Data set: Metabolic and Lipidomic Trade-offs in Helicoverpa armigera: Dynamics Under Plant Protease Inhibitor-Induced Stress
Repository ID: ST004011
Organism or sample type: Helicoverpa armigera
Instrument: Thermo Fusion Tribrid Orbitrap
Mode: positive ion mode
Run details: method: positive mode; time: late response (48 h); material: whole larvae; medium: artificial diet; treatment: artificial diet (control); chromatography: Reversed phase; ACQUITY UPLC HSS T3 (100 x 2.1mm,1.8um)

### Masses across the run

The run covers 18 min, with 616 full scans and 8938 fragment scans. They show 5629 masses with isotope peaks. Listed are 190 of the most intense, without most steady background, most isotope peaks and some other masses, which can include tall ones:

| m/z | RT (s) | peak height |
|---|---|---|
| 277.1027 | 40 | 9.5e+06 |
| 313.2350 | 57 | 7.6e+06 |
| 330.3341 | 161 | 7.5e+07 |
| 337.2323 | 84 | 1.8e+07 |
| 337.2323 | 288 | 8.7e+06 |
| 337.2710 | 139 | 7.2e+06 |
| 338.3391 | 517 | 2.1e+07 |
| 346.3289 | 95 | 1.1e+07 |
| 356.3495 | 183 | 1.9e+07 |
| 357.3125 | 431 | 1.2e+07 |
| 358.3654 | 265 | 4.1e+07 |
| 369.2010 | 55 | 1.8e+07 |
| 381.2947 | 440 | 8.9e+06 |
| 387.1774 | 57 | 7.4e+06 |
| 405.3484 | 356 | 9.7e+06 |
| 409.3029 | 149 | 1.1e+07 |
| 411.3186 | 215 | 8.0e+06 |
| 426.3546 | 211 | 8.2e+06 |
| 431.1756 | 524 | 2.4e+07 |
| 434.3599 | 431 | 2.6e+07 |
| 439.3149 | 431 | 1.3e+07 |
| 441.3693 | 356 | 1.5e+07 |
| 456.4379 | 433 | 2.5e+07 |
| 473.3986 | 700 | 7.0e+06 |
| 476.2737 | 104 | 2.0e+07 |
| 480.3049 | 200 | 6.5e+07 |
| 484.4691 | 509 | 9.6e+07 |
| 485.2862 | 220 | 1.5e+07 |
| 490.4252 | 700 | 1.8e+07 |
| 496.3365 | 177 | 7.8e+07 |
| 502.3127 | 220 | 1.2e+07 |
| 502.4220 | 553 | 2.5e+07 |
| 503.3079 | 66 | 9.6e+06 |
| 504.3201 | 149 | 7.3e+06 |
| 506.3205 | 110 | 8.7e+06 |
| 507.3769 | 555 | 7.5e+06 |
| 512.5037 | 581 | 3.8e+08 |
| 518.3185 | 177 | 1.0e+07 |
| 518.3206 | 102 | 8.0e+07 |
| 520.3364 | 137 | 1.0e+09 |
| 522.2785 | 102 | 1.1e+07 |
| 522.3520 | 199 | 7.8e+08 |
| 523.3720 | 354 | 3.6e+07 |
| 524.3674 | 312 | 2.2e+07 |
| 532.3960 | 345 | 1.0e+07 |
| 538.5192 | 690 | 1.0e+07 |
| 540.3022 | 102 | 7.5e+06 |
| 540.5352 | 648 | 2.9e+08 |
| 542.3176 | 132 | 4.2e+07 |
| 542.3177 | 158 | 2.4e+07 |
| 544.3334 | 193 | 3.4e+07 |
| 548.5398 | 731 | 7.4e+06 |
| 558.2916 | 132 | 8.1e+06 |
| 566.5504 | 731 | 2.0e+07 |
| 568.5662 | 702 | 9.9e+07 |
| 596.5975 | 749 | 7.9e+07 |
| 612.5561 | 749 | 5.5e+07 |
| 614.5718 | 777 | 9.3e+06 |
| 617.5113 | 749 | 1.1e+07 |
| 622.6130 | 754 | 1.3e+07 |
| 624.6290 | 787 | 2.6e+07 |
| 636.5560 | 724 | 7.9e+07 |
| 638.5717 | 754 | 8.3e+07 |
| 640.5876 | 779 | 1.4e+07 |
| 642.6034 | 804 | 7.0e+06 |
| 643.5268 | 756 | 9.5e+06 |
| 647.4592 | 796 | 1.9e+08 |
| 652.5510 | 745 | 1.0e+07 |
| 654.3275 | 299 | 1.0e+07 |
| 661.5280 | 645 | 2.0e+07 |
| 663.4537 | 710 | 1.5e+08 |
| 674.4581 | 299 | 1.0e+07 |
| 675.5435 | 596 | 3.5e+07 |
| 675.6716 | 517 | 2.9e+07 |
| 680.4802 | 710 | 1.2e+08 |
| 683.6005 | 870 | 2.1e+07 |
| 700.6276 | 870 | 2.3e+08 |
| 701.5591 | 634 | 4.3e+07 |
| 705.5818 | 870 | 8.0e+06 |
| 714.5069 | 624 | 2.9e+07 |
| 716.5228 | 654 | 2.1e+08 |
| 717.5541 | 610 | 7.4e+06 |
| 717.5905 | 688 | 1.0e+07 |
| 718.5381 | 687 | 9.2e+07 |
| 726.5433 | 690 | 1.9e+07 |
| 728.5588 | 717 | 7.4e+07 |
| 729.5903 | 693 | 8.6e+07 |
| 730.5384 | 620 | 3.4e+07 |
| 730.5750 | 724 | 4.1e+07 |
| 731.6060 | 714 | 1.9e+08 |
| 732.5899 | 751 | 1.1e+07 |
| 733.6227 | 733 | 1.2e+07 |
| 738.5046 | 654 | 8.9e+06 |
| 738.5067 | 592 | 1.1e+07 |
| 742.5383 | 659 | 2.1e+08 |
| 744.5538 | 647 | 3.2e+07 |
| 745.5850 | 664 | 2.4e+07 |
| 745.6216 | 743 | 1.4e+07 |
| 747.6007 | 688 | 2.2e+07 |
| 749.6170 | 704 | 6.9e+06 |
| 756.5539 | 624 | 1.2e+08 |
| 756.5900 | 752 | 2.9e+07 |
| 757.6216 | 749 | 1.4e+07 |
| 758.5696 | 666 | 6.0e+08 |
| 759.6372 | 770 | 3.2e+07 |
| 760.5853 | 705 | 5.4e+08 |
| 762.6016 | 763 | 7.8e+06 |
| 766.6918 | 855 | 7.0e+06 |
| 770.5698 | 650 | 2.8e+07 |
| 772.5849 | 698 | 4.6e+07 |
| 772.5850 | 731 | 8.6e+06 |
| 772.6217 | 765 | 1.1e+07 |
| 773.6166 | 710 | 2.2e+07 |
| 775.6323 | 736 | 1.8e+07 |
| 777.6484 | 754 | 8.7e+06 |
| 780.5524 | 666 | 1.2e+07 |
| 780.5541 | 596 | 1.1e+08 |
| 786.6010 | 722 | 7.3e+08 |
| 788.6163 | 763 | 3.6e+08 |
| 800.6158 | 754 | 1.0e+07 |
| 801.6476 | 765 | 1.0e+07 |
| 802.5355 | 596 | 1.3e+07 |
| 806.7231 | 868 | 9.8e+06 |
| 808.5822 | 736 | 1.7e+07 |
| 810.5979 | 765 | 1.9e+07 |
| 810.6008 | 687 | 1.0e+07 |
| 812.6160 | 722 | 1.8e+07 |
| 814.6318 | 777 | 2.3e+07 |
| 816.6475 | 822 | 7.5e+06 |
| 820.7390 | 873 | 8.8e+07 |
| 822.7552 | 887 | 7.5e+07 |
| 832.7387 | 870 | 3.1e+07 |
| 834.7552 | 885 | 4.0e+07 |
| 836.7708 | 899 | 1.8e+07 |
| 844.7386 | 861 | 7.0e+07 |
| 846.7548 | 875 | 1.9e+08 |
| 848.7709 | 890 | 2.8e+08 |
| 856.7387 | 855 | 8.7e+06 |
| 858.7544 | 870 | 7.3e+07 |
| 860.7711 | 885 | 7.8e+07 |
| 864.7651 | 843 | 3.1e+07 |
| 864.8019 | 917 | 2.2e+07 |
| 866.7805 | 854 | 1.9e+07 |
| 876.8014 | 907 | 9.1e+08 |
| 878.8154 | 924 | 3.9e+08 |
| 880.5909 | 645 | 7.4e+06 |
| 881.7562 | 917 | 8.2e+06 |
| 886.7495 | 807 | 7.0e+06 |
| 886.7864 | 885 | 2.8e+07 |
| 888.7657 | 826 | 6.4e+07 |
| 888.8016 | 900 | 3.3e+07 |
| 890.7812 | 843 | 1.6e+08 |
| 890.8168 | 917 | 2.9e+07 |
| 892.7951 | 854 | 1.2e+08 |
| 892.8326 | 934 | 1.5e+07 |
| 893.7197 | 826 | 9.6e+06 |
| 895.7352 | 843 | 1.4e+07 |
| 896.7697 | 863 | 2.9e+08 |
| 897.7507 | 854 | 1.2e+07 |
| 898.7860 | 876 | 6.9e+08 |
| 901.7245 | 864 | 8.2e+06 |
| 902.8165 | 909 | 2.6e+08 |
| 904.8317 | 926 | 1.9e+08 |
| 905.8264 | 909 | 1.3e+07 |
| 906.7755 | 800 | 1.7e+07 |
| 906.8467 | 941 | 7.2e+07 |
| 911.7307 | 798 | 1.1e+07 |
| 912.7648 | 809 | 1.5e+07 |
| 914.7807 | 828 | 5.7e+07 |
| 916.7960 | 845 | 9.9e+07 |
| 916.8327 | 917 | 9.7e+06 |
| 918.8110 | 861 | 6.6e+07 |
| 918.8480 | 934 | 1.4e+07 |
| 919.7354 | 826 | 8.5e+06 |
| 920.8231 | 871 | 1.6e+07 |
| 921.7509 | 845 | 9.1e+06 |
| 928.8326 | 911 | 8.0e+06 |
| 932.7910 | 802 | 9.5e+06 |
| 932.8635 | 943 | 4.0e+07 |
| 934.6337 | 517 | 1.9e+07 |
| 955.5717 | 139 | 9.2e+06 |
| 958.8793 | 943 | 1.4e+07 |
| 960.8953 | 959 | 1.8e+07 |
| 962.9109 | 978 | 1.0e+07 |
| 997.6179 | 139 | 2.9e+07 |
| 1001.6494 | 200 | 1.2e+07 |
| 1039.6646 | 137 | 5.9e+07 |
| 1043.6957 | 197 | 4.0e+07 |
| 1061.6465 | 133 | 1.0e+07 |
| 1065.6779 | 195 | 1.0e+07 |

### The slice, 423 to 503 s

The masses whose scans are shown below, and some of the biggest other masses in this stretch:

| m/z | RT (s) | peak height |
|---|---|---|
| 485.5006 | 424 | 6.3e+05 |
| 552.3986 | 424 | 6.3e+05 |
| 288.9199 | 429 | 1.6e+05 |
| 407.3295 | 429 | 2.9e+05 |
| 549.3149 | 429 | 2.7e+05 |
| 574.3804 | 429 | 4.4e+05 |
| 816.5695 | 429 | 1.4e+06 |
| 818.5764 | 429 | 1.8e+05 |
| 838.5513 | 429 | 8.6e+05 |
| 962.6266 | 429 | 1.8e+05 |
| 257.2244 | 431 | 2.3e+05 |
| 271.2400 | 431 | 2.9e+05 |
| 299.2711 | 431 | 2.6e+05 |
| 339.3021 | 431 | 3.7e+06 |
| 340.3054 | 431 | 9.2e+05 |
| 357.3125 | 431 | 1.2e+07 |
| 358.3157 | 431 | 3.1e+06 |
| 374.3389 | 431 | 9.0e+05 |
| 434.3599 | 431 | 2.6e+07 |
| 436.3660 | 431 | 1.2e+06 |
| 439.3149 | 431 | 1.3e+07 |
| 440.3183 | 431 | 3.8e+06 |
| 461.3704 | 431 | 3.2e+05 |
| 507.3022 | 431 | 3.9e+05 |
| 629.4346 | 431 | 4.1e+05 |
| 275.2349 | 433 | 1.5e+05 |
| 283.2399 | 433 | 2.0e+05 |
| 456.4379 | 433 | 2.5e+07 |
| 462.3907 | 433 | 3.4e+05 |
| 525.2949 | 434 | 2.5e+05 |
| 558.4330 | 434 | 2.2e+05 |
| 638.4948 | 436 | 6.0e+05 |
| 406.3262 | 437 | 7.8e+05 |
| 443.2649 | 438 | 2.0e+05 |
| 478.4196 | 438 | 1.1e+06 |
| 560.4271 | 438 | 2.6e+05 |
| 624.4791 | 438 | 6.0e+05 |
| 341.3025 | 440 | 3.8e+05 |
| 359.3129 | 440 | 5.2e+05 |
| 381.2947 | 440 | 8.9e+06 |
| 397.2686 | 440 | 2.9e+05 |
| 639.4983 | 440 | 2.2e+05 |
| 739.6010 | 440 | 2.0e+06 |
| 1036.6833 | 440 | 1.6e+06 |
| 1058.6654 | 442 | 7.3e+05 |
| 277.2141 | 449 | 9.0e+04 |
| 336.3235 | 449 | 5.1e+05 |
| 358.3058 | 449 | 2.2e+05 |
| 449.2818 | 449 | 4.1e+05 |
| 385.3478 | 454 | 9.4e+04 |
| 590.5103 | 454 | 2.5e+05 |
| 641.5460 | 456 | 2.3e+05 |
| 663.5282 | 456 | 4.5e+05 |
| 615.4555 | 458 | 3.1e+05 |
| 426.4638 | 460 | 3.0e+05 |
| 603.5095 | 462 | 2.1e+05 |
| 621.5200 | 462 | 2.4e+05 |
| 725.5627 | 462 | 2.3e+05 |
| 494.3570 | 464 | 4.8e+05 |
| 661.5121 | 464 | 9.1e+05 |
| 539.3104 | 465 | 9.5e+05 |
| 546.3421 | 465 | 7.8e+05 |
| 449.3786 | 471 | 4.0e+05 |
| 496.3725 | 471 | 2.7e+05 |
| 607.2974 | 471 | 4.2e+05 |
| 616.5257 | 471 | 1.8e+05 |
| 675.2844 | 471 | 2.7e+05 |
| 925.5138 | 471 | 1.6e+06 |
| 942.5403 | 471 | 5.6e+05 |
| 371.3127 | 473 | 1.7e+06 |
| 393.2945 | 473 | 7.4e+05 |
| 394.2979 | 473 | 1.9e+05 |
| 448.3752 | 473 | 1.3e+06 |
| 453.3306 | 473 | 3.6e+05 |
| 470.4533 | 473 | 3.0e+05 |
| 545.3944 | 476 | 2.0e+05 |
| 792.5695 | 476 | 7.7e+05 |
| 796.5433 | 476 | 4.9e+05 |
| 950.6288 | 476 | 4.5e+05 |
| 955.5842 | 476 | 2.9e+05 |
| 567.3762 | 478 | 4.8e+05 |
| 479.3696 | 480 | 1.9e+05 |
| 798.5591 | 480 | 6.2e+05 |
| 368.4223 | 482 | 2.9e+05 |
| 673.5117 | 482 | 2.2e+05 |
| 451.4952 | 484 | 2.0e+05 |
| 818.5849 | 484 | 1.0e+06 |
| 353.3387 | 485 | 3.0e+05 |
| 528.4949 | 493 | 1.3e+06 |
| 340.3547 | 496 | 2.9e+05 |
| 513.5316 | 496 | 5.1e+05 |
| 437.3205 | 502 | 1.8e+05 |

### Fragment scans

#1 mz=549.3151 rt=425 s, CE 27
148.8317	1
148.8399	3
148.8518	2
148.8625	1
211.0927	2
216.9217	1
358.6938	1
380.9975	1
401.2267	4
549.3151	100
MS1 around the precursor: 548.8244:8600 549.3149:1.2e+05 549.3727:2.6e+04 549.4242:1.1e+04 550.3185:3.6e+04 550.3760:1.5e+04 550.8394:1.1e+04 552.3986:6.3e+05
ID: Tentative composition C32H46NaO6+. Another ion of the same compound would help confirm this.

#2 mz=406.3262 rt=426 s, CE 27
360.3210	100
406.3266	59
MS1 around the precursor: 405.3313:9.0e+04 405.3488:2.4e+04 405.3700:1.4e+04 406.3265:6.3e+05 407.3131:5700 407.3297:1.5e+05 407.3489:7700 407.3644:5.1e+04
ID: Ion C23H45NNaO3+, likely [M+Na]+ of C23H45NO3; structure open. Another ion of the same compound would help confirm this. Estimated probability 0.81.
Peaks: 360.3210 C22H43NNaO+ loss of CH2O2; 406.3266 C23H45NNaO3+ (precursor)

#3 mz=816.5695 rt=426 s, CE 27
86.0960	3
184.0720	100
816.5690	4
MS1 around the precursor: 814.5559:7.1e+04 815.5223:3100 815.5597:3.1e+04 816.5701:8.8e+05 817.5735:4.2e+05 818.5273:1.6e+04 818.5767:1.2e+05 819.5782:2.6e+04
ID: Probably PC 36:3;O2, C44H82NO10P, as [M+H]+. Estimated probability 0.88.
Peaks: 184.0720 C5H15NO4P+; 816.5690 C44H83NO10P+ (precursor)

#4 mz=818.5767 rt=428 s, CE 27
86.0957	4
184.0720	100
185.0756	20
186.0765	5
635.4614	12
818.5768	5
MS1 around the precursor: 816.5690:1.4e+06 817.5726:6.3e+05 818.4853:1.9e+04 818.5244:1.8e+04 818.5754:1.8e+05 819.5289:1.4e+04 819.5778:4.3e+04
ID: A weak lead: PC 36:3;O2, C44H82NO10P, [M+H]+. What was isolated is the M+2 isotope of that ion. Estimated probability 0.53.

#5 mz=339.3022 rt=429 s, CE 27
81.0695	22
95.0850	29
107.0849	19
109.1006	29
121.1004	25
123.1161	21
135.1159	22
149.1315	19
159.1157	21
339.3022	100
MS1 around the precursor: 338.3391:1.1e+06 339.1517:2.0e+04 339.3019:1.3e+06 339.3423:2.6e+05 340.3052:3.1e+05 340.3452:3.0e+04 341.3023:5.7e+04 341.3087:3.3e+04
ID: Tentative composition C25H39+. Estimated probability 0.80.
Possible structures for C25H42O2 [M+H-2H2O]+ (probability): CC(=CCCC(C)C1CCC2(C)CC3(O)C(C)CCC3C(C)=CCC12)CO, p=15%; CC(=CCCC(C)C1(O)CCC(C)=CCC=C(C)CCC=C(C)CC1)CO, p=7%; not listed, p=78%
Peaks: 81.0695 C6H9+; 95.0850 C7H11+; 107.0849 C8H11+; 109.1006 C8H13+; 121.1004 C9H13+; 123.1161 C9H15+; 135.1159 C10H15+; 149.1315 C11H17+; 159.1157 C12H15+; 339.3022 C25H39+ (precursor)

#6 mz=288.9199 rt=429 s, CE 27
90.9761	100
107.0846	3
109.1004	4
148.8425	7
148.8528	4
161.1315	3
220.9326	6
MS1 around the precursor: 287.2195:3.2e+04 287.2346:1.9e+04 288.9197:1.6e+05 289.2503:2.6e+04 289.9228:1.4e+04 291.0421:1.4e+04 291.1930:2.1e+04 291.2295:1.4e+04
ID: Likely inorganic or metal-containing ion. This scan alone may not settle the call. Estimated probability 0.78.

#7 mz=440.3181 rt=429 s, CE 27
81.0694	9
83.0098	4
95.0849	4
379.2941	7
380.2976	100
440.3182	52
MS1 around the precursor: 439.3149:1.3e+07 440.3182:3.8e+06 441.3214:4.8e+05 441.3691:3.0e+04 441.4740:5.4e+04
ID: Tentative composition C27H44NaO3+. What was isolated is the M+1 isotope of that ion.

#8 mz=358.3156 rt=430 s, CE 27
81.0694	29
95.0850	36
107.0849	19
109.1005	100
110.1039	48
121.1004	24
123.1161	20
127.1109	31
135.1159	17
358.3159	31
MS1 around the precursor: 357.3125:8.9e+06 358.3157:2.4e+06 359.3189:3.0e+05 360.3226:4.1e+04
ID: Tentative composition C25H41O+. What was isolated is the M+1 isotope of that ion. Estimated probability 0.90.

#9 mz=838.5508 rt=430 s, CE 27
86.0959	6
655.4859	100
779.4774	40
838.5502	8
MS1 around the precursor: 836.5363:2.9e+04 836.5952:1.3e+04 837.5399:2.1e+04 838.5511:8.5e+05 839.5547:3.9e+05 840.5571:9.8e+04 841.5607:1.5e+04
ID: Elutes with scan 3, and the two masses fit one molecule, C44H82NO10P, as [M+H]+ there and [M+Na]+ here. Probably PC 36:3;O2, C44H82NO10P, as [M+Na]+. Another ion of the same compound would help confirm this. Estimated probability 0.74.
Peaks: 86.0959 C5H12N+; 779.4774 C41H73NaO10P+ loss of C3H9N; 838.5502 C44H82NNaO10P+ (precursor)

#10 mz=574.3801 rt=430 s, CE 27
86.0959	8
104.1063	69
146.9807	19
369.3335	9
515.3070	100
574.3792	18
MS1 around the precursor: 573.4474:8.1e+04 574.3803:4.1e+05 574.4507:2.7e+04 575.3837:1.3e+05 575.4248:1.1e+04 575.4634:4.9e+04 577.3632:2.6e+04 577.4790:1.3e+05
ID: Ion C28H58NNaO7P+, likely [M+Na]+ of C28H58NO7P; structure open. Estimated probability 0.98. Likely class: Glycerophospholipids.
Peaks: 86.0959 C5H12N+; 104.1063 C5H14NO+; 146.9807 C2H5NaO4P+; 369.3335 C23H45O3+; 515.3070 C25H49NaO7P+ loss of C3H9N; 574.3792 C28H58NNaO7P+ (precursor)

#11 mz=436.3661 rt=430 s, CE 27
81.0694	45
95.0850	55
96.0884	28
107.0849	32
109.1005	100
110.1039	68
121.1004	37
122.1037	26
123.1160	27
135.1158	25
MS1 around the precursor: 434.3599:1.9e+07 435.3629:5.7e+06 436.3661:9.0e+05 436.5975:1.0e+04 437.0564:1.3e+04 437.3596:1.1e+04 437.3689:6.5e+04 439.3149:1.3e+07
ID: Low-mass fragments fit 135.1158 C10H15+, 123.1160 C9H15+, 121.1004 C9H13+, 109.1005 C8H13+, 107.0849 C8H11+, 95.0850 C7H11+, 81.0694 C6H9+.

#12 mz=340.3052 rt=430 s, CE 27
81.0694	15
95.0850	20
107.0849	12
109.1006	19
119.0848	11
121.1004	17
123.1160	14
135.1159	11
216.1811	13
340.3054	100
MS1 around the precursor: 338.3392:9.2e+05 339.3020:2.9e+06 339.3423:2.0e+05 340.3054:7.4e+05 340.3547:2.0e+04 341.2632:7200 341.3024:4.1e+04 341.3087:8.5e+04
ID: Tentative composition C25H39+. What was isolated is the M+1 isotope of that ion. Estimated probability 0.63.

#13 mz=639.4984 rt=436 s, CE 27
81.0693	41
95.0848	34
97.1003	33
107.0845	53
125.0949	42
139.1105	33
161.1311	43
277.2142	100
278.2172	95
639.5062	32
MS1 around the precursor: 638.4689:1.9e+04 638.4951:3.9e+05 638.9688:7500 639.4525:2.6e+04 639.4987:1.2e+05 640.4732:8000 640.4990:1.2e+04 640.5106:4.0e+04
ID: Tentative composition C37H68NO7+. What was isolated is the M+1 isotope of that ion. Estimated probability 0.62.

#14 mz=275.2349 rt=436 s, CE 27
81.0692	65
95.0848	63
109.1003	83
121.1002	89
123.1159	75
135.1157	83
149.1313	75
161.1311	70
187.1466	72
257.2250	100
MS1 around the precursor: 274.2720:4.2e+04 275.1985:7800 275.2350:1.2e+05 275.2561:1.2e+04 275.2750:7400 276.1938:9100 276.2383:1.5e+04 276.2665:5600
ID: The ion is C19H31O+. Estimated probability 1.00.
Peaks: 81.0692 C6H9+; 95.0848 C7H11+; 109.1003 C8H13+; 121.1002 C9H13+; 123.1159 C9H15+; 135.1157 C10H15+; 149.1313 C11H17+; 161.1311 C12H17+; 187.1466 C14H19+ loss of C5H12O; 257.2250 C19H29+ loss of H2O

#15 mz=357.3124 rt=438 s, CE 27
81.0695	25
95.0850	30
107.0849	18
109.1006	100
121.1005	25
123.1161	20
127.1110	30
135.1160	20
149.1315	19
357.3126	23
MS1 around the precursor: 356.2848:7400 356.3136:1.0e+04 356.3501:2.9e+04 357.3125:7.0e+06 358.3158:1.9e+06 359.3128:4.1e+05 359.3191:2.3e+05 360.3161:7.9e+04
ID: The ion is C25H41O+. Estimated probability 0.99.
Peaks: 81.0695 C6H9+; 95.0850 C7H11+; 107.0849 C8H11+; 109.1006 C8H13+; 121.1005 C9H13+; 123.1161 C9H15+; 127.1110 C8H15O+; 135.1160 C10H15+; 149.1315 C11H17+; 357.3126 C25H41O+ (precursor)

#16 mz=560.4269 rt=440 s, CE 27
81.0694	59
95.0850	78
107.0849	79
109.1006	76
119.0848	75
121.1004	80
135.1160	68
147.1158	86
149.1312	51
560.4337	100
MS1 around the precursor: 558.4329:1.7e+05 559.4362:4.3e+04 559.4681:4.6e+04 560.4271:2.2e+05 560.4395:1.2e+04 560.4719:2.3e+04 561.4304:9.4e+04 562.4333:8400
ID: Low-mass fragments fit 147.1158 C11H15+, 135.1160 C10H15+, 121.1004 C9H13+, 119.0848 C9H11+, 109.1006 C8H13+, 107.0849 C8H11+, 95.0850 C7H11+, 81.0694 C6H9+. Ranked ion formulas (unconfirmed): C34H58NO5+, score 0.26.

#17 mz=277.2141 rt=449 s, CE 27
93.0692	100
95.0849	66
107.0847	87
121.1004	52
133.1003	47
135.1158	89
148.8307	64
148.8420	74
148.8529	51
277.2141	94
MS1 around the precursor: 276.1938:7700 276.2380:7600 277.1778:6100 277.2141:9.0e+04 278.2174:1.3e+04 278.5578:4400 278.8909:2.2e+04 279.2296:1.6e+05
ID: Tentative composition C18H29O2+. This spectrum alone may not be enough to confirm it. Estimated probability 0.73.
Peaks: 93.0692 C7H9+; 95.0849 C7H11+; 107.0847 C8H11+; 121.1004 C9H13+; 133.1003 C10H13+; 135.1158 C10H15+; 277.2141 C18H29O2+ (precursor)

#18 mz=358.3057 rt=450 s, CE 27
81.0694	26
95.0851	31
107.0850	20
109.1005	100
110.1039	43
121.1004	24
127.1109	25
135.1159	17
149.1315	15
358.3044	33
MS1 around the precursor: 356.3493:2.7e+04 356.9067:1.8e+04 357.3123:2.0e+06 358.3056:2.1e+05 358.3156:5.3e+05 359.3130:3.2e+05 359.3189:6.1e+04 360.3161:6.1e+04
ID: Probably FA 22:2 amide, C22H41NO, as [M+Na]+. Another ion of the same compound would help confirm this. Estimated probability 0.87. The spectrum may be mixed.
Peaks: 81.0694 C6H9+; 95.0851 C7H11+; 107.0850 C8H11+; 109.1005 C8H13+; 121.1004 C9H13+; 127.1109 C8H15O+; 135.1159 C10H15+; 149.1315 C11H17+; 358.3044 C22H41NNaO+ (precursor)

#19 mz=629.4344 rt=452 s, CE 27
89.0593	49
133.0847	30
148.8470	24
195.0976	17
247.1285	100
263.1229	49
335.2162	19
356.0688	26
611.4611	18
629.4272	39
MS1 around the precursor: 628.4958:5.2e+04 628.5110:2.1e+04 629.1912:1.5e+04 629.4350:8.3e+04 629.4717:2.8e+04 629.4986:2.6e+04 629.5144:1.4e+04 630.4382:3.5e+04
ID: Low-mass fragments fit 89.0593 C4H9O2+. Commonly read as 89.0593 (polyethylene glycol unit), though other structures fit. The spectrum may be mixed.

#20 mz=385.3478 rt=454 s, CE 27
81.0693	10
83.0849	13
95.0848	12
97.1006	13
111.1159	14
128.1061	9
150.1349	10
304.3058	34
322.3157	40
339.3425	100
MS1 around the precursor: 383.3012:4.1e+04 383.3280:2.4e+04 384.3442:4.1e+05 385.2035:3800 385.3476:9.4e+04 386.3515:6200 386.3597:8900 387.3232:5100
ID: The ion is C23H46NO3+. What was isolated is the M+1 isotope of that ion.

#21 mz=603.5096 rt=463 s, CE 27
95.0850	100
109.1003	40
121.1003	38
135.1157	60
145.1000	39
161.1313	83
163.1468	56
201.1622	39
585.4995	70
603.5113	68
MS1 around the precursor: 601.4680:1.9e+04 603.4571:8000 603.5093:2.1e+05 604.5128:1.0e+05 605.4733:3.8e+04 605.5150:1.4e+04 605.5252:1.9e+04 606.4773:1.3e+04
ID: Precursor loses H2O to 585.4995. Ranked ion formulas (unconfirmed): C42H67O2+, score 0.64; C40H68NaO2+, score 0.22. Assuming C42H67O2+: fragments: 585.4995 C42H65O+, 201.1622 C15H21+, 163.1468 C12H19+, 161.1313 C12H17+, 145.1000 C11H13+, 135.1157 C10H15+, 121.1003 C9H13+, 109.1003 C8H13+, 95.0850 C7H11+.

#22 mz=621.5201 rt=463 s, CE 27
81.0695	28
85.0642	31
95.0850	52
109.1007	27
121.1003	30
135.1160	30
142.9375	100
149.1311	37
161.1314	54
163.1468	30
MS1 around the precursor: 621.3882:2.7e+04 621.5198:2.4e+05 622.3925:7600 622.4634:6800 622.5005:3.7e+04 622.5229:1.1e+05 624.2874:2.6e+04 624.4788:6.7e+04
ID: Low-mass fragments fit 161.1314 C12H17+, 135.1160 C10H15+, 121.1003 C9H13+, 109.1007 C8H13+, 95.0850 C7H11+, 81.0695 C6H9+.

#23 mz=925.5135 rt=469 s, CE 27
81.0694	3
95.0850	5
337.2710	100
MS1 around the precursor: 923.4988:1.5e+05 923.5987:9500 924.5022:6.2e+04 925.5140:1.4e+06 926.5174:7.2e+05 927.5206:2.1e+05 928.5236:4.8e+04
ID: Likely DLCL 36:4, CCCCCC=CC=CCCCCCCCCC(=O)OCC(O)COP(=O)(O)OCC(O)COP(=O)(O)OCC(O)COC(=O)CCCCCCCCC=CC=CCCCCC or a close isomer (C45H82O15P2, [M+H]+). Estimated probability 0.74. Likely class: Glycerophospholipids.
Possible structures for C45H82O15P2 [M+H]+ (probability): DLCL 36:4, CCCCCC=CC=CCCCCCCCCC(=O)OCC(O)COP(=O)(O)OCC(O)COP(=O)(O)OCC(O)COC(=O)CCCCCCCCC=CC=CCCCCC, p=40%; not listed, p=60%
Peaks: 95.0850 C7H11+; 337.2710 C21H37O3+

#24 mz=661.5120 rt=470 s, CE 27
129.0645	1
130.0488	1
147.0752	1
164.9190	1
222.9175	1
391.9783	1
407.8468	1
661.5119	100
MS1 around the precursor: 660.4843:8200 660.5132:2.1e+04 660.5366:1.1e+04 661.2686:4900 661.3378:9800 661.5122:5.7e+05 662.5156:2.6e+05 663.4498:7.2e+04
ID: Ion C39H69N2O6+, likely [M+H]+ of C39H68N2O6; structure open. This scan alone may not settle the call. Estimated probability 0.84.
Possible structures for C39H68N2O6 [M+H]+ (probability): CCC=CCC=CCC=CC(CCCCCCC(=O)NC(CCC(N)=O)C(=O)O)OC(=O)CCCCCCCCCCCCCCC (in silico), p=6%; CCCCCCCCCCCCCCCC(=O)OC(C)C=CCC=CCC=CCCCCCCCC(=O)NC(CCC(N)=O)C(=O)O (in silico), p=4%; CCC=CCC=CC(C=CCCCCCCCC(=O)NC(CCC(N)=O)C(=O)O)OC(=O)CCCCCCCCCCCCCCC (in silico), p=3%; not listed, p=87%
Peaks: 129.0645 C5H9N2O2+; 130.0488 C5H8NO3+; 147.0752 C5H11N2O3+; 661.5119 C39H69N2O6+ (precursor)

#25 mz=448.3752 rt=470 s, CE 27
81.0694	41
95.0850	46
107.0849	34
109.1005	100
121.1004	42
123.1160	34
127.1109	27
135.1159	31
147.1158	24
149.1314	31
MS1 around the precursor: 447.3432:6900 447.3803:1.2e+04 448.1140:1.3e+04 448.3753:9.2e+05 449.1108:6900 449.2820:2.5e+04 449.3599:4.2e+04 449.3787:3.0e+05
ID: Ion C28H50NO3+, likely [M+NH4]+ of C28H46O3; structure open. Estimated probability 0.88.
Peaks: 81.0694 C6H9+; 95.0850 C7H11+; 107.0849 C8H11+; 109.1005 C8H13+; 121.1004 C9H13+; 123.1160 C9H15+; 127.1109 C8H15O+; 135.1159 C10H15+; 147.1158 C11H15+; 149.1314 C11H17+

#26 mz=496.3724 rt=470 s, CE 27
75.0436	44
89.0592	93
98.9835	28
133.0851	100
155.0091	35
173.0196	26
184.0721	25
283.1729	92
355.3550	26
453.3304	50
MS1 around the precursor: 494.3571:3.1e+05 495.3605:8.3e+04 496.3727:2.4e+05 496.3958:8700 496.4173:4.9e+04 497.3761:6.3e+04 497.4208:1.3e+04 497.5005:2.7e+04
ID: The ion is C25H55NO6P+. Estimated probability 0.99.
Peaks: 75.0436 C3H7O2+; 98.9835 H4O4P+; 155.0091 C3H8O5P+; 173.0196 C3H10O6P+; 184.0721 C5H15NO4P+; 355.3550 C23H47O2+; 453.3304 C23H50O6P+ loss of C2H5N

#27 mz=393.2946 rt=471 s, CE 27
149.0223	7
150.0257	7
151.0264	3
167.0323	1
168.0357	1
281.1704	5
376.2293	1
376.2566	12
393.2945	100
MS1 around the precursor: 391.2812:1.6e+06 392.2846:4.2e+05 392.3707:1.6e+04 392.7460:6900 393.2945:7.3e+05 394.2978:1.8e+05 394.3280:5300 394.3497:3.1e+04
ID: The ion is C22H42NaO4+.

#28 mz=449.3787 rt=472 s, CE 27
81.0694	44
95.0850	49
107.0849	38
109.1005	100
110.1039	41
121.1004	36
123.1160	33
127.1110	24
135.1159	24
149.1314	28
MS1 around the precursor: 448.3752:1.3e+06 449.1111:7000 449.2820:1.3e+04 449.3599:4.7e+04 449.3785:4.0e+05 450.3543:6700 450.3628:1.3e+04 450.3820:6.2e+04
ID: Tentative composition C28H50NO3+. What was isolated is the M+1 isotope of that ion. Estimated probability 0.82.

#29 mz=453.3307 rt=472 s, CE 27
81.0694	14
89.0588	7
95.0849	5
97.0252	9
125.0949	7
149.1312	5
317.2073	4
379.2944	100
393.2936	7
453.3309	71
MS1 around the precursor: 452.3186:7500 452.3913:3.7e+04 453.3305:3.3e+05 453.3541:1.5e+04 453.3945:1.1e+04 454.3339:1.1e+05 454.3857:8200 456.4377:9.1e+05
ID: Comes out with scan 25, and the two masses fit one molecule, C28H46O3, as [M+NH4]+ there and [M+Na]+ here. That would make the ion C28H46NaO3+.
Peaks: 81.0694 C6H9+; 95.0849 C7H11+; 97.0252 C3H6NaO2+; 125.0949 C8H13O+; 149.1312 C11H17+; 453.3309 C28H46NaO3+ (precursor)

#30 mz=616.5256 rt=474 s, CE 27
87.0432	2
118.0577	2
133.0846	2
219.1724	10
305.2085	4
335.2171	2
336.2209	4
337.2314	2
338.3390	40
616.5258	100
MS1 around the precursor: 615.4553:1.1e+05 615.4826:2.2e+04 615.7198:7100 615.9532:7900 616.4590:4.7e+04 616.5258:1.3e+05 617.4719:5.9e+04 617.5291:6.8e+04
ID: Tentative composition C39H70NO4+. Estimated probability 0.65.
Possible structures for C39H69NO4 [M+H]+ (probability): CCCCCCCCCCCCCCCCCCCC(=O)NCCOC(=O)CCc1cc(C(C)(C)C)c(O)c(C(C)(C)C)c1 (in silico), p=10%; not listed, p=90%
Peaks: 219.1724 C15H23O+; 305.2085 C19H29O3+; 335.2171 C20H31O4+; 338.3390 C22H44NO+; 616.5258 C39H70NO4+ (precursor)

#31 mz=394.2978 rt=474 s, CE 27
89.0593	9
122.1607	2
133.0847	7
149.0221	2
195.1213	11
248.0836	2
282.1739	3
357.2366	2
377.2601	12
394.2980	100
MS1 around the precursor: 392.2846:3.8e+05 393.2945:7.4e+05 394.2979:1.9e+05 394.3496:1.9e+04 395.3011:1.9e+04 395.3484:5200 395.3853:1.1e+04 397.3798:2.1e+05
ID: Tentative composition C22H42NaO4+. What was isolated is the M+1 isotope of that ion.

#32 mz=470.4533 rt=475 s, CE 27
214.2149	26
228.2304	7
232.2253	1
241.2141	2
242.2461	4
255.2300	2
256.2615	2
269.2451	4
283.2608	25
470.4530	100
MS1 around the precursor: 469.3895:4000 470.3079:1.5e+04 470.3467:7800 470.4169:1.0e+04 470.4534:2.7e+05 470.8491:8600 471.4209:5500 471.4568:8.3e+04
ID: A weak lead: Cer 29:0;O2, C29H59NO3, [M+H]+. This scan alone may not settle the call. Estimated probability 0.51.
Peaks: 214.2149 C13H28NO+; 228.2304 C14H30NO+; 232.2253 C13H30NO2+; 241.2141 C15H29O2+; 242.2461 C15H32NO+; 255.2300 C16H31O2+; 256.2615 C16H34NO+; 269.2451 C17H33O2+; 283.2608 C18H35O2+; 470.4530 C29H60NO3+ (precursor)

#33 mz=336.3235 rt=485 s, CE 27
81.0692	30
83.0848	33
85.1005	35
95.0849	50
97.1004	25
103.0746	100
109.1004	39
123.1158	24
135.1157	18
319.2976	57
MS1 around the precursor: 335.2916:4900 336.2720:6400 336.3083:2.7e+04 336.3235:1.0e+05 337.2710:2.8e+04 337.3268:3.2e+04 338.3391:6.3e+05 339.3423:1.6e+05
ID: This mass peaks at the same time as that of scan 18, and the two masses fit one molecule, C22H41NO, as [M+Na]+ there and [M+H]+ here. So this ion is probably C22H42NO+.
Peaks: 81.0692 C6H9+; 83.0848 C6H11+; 85.1005 C6H13+; 95.0849 C7H11+; 97.1004 C7H13+; 109.1004 C8H13+; 123.1158 C9H15+; 135.1157 C10H15+; 319.2976 C22H39O+ loss of NH3

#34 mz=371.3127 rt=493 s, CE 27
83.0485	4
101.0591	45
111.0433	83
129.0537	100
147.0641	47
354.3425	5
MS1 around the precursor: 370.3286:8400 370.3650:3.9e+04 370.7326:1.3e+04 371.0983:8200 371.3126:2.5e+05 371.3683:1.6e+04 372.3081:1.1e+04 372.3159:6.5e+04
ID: Putatively Di(2-ethylhexyl) adipate (C22H42O4, [M+H]+): CCCCC(CC)COC(=O)CCCCC(=O)OCC(CC)CCCC.
Peaks: 83.0485 C5H7O+; 101.0591 C5H9O2+; 111.0433 C6H7O2+; 129.0537 C6H9O3+; 147.0641 C6H11O4+

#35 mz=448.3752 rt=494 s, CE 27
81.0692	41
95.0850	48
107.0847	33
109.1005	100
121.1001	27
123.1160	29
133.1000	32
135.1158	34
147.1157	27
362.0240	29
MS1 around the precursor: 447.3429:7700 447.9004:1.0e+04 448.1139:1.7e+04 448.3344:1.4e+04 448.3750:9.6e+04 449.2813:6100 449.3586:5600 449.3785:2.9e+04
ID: Ion C28H50NO3+, likely [M+NH4]+ of C28H46O3; structure open. Estimated probability 0.86.
Peaks: 81.0692 C6H9+; 95.0850 C7H11+; 107.0847 C8H11+; 109.1005 C8H13+; 121.1001 C9H13+; 123.1160 C9H15+; 133.1000 C10H13+; 135.1158 C10H15+; 147.1157 C11H15+

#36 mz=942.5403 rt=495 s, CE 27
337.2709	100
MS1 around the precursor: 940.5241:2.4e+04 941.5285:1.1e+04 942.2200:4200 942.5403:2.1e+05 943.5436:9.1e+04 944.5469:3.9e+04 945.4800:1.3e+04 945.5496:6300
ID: This mass peaks at the same time as that of scan 23, and together they fit one molecule, C45H82O15P2, as [M+H]+ there and [M+NH4]+ here. The ion is then C45H86NO15P2+.
Peaks: 337.2709 C21H37O3+

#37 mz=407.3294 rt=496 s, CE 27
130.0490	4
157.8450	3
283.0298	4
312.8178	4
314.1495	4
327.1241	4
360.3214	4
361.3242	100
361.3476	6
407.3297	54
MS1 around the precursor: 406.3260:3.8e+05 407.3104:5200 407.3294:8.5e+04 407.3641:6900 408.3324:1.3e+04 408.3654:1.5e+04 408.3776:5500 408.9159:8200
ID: Tentative composition C23H45NNaO3+. What was isolated is the M+1 isotope of that ion.

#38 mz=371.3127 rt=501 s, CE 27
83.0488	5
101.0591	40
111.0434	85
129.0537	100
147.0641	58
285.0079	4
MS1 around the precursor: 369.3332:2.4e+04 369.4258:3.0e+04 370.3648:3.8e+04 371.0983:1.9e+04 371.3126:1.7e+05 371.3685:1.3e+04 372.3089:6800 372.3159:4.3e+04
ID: Putatively Di(2-ethylhexyl) adipate (C22H42O4, [M+H]+): CCCCC(CC)COC(=O)CCCCC(=O)OCC(CC)CCCC.
Peaks: 83.0488 C5H7O+; 101.0591 C5H9O2+; 111.0434 C6H7O2+; 129.0537 C6H9O3+; 147.0641 C6H11O4+

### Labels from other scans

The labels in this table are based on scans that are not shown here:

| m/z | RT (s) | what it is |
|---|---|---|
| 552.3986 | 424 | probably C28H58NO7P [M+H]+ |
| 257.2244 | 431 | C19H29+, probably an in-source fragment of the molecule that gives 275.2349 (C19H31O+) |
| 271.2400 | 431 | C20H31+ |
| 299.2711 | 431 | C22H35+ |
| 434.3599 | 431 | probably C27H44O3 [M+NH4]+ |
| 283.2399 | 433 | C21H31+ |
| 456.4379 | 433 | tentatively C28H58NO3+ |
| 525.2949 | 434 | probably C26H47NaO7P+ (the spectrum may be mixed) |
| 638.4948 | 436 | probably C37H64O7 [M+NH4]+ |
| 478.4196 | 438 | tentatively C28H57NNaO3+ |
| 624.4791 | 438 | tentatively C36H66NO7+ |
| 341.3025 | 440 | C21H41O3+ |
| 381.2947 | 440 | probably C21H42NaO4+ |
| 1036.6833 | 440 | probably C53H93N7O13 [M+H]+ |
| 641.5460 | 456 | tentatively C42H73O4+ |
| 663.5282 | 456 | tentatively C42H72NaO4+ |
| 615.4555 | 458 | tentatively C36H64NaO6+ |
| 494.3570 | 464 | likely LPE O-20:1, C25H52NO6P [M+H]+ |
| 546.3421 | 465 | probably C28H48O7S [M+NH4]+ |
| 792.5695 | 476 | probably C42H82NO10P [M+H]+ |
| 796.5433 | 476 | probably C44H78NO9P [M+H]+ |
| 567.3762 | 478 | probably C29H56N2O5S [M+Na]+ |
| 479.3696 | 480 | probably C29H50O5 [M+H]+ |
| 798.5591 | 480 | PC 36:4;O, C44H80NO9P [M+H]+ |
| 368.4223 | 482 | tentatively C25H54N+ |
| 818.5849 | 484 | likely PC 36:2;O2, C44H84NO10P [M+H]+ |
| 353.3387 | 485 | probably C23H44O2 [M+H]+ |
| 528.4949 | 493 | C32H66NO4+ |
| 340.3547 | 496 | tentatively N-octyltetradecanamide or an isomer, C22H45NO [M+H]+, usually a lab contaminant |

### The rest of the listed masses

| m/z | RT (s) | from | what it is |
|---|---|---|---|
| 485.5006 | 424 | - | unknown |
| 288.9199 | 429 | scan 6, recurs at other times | probably an inorganic or metal-containing ion (perhaps background, or a peak's tail) |
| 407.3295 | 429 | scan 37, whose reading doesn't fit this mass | unknown |
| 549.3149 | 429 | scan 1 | tentatively C32H46NaO6+ |
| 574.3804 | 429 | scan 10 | probably C28H58NO7P [M+Na]+ |
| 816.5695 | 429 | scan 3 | likely PC 36:3;O2, C44H82NO10P [M+H]+ |
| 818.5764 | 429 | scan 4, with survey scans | probably an isotope peak of 816.5695 |
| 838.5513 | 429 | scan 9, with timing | probably [M+Na]+ of the molecule that gives 816.5695 (likely PC 36:3;O2) |
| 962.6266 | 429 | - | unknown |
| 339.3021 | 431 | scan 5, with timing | probably [M+H-H2O]+ of the molecule that gives 357.3125 (C25H40O) |
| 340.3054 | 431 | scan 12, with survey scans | probably an isotope peak of 339.3021 |
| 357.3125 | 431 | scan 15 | C25H41O+, which with 374.3389 and 339.3021 fits [M+H]+ of C25H40O |
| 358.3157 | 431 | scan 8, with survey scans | probably an isotope peak of 357.3125 |
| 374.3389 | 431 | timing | probably [M+NH4]+ of the molecule that gives 357.3125 (C25H40O) |
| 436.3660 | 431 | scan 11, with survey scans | probably an isotope peak of 434.3599 |
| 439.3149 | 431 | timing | probably [M+Na]+ of the molecule that gives 434.3599 (C27H44O3) |
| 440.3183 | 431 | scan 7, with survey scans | probably an isotope peak of 439.3149 |
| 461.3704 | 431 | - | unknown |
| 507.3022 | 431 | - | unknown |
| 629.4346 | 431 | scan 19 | unknown |
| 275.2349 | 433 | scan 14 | C19H31O+ |
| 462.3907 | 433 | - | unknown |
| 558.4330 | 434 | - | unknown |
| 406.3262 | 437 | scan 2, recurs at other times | probably C23H45NO3 [M+Na]+ (perhaps background, or a peak's tail) |
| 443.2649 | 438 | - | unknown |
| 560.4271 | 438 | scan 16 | unknown |
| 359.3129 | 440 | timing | probably [M+H]+ of the molecule that gives 381.2947 (C21H42O4) |
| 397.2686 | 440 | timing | probably [M+K]+ of the molecule that gives 381.2947 (C21H42O4) |
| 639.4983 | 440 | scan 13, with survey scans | probably an isotope peak of 638.4948 |
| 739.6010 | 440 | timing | probably [2M+Na]+ of the molecule that gives 381.2947 (C21H42O4) |
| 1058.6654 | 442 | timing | probably [M+Na]+ of the molecule that gives 1036.6833 (C53H93N7O13) |
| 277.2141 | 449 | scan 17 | tentatively C18H29O2+ |
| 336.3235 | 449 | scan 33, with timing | probably [M+H]+ of the molecule that gives 358.3058 (likely FA 22:2 amide), usually a lab contaminant |
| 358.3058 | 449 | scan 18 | likely FA 22:2 amide, C22H41NO [M+Na]+ (the spectrum may be mixed), usually a lab contaminant |
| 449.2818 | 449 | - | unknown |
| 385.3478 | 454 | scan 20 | perhaps an isotope peak of C23H46NO3+ |
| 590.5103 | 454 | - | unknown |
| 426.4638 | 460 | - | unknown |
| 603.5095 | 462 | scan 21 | unknown |
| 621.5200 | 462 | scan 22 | unknown |
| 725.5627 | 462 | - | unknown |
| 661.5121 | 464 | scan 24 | probably C39H68N2O6 [M+H]+ |
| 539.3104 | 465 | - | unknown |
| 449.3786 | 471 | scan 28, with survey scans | probably an isotope peak of 448.3752 |
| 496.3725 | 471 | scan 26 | C25H55NO6P+ |
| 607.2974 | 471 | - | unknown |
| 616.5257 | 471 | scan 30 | tentatively C39H70NO4+ |
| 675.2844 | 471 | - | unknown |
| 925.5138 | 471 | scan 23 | likely DLCL 36:4 or an isomer, C45H82O15P2 [M+H]+ |
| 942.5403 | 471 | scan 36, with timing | probably [M+NH4]+ of the molecule that gives 925.5138 (likely DLCL 36:4 or an isomer) |
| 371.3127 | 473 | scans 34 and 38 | putatively Di(2-ethylhexyl) adipate, C22H42O4 [M+H]+, usually a lab contaminant |
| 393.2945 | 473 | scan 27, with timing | probably [M+Na]+ of the molecule that gives 371.3127 (putatively Di(2-ethylhexyl) adipate), usually a lab contaminant |
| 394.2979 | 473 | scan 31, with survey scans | probably an isotope peak of 393.2945 |
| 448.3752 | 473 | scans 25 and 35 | probably C28H46O3 [M+NH4]+ |
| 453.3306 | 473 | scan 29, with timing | probably [M+Na]+ of the molecule that gives 448.3752 (C28H46O3) |
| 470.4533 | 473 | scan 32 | tentatively Cer 29:0;O2, C29H59NO3 [M+H]+ |
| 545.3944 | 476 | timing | probably [M+H]+ of the molecule that gives 567.3762 (C29H56N2O5S) |
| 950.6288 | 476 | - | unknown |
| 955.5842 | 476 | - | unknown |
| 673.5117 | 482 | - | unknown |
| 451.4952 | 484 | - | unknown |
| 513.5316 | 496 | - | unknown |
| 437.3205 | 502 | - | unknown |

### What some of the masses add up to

- At 429 s, 2 masses probably come from one molecule, likely PC 36:3;O2 (C44H82NO10P): 816.5695 [M+H]+ and 838.5513 [M+Na]+.
- At 431 s, 2 masses probably come from one molecule, C27H44O3: 434.3599 [M+NH4]+ and 439.3149 [M+Na]+.
- At 431 s, 3 masses probably come from one molecule, C25H40O: 357.3125 [M+H]+, 374.3389 [M+NH4]+ and 339.3021 [M+H-H2O]+.
- At 440 s, 2 masses probably come from one molecule, C53H93N7O13: 1036.6833 [M+H]+ and 1058.6654 [M+Na]+.
- At 440 s, 4 masses probably come from one molecule, C21H42O4: 381.2947 [M+Na]+, 359.3129 [M+H]+, 397.2686 [M+K]+ and 739.6010 [2M+Na]+.
- At 449 s, 2 masses probably come from one molecule, likely FA 22:2 amide (C22H41NO), usually a lab contaminant: 358.3058 [M+Na]+ and 336.3235 [M+H]+.
- At 471 s, 2 masses probably come from one molecule, likely DLCL 36:4 or an isomer (C45H82O15P2): 925.5138 [M+H]+ and 942.5403 [M+NH4]+.
- At 473 s, 2 masses probably come from one molecule, putatively Di(2-ethylhexyl) adipate (C22H42O4), usually a lab contaminant: 371.3127 [M+H]+ and 393.2945 [M+Na]+.
- At 473 s, 2 masses probably come from one molecule, C28H46O3: 448.3752 [M+NH4]+ and 453.3306 [M+Na]+.
- At 478 s, 2 masses probably come from one molecule, C29H56N2O5S: 567.3762 [M+Na]+ and 545.3944 [M+H]+.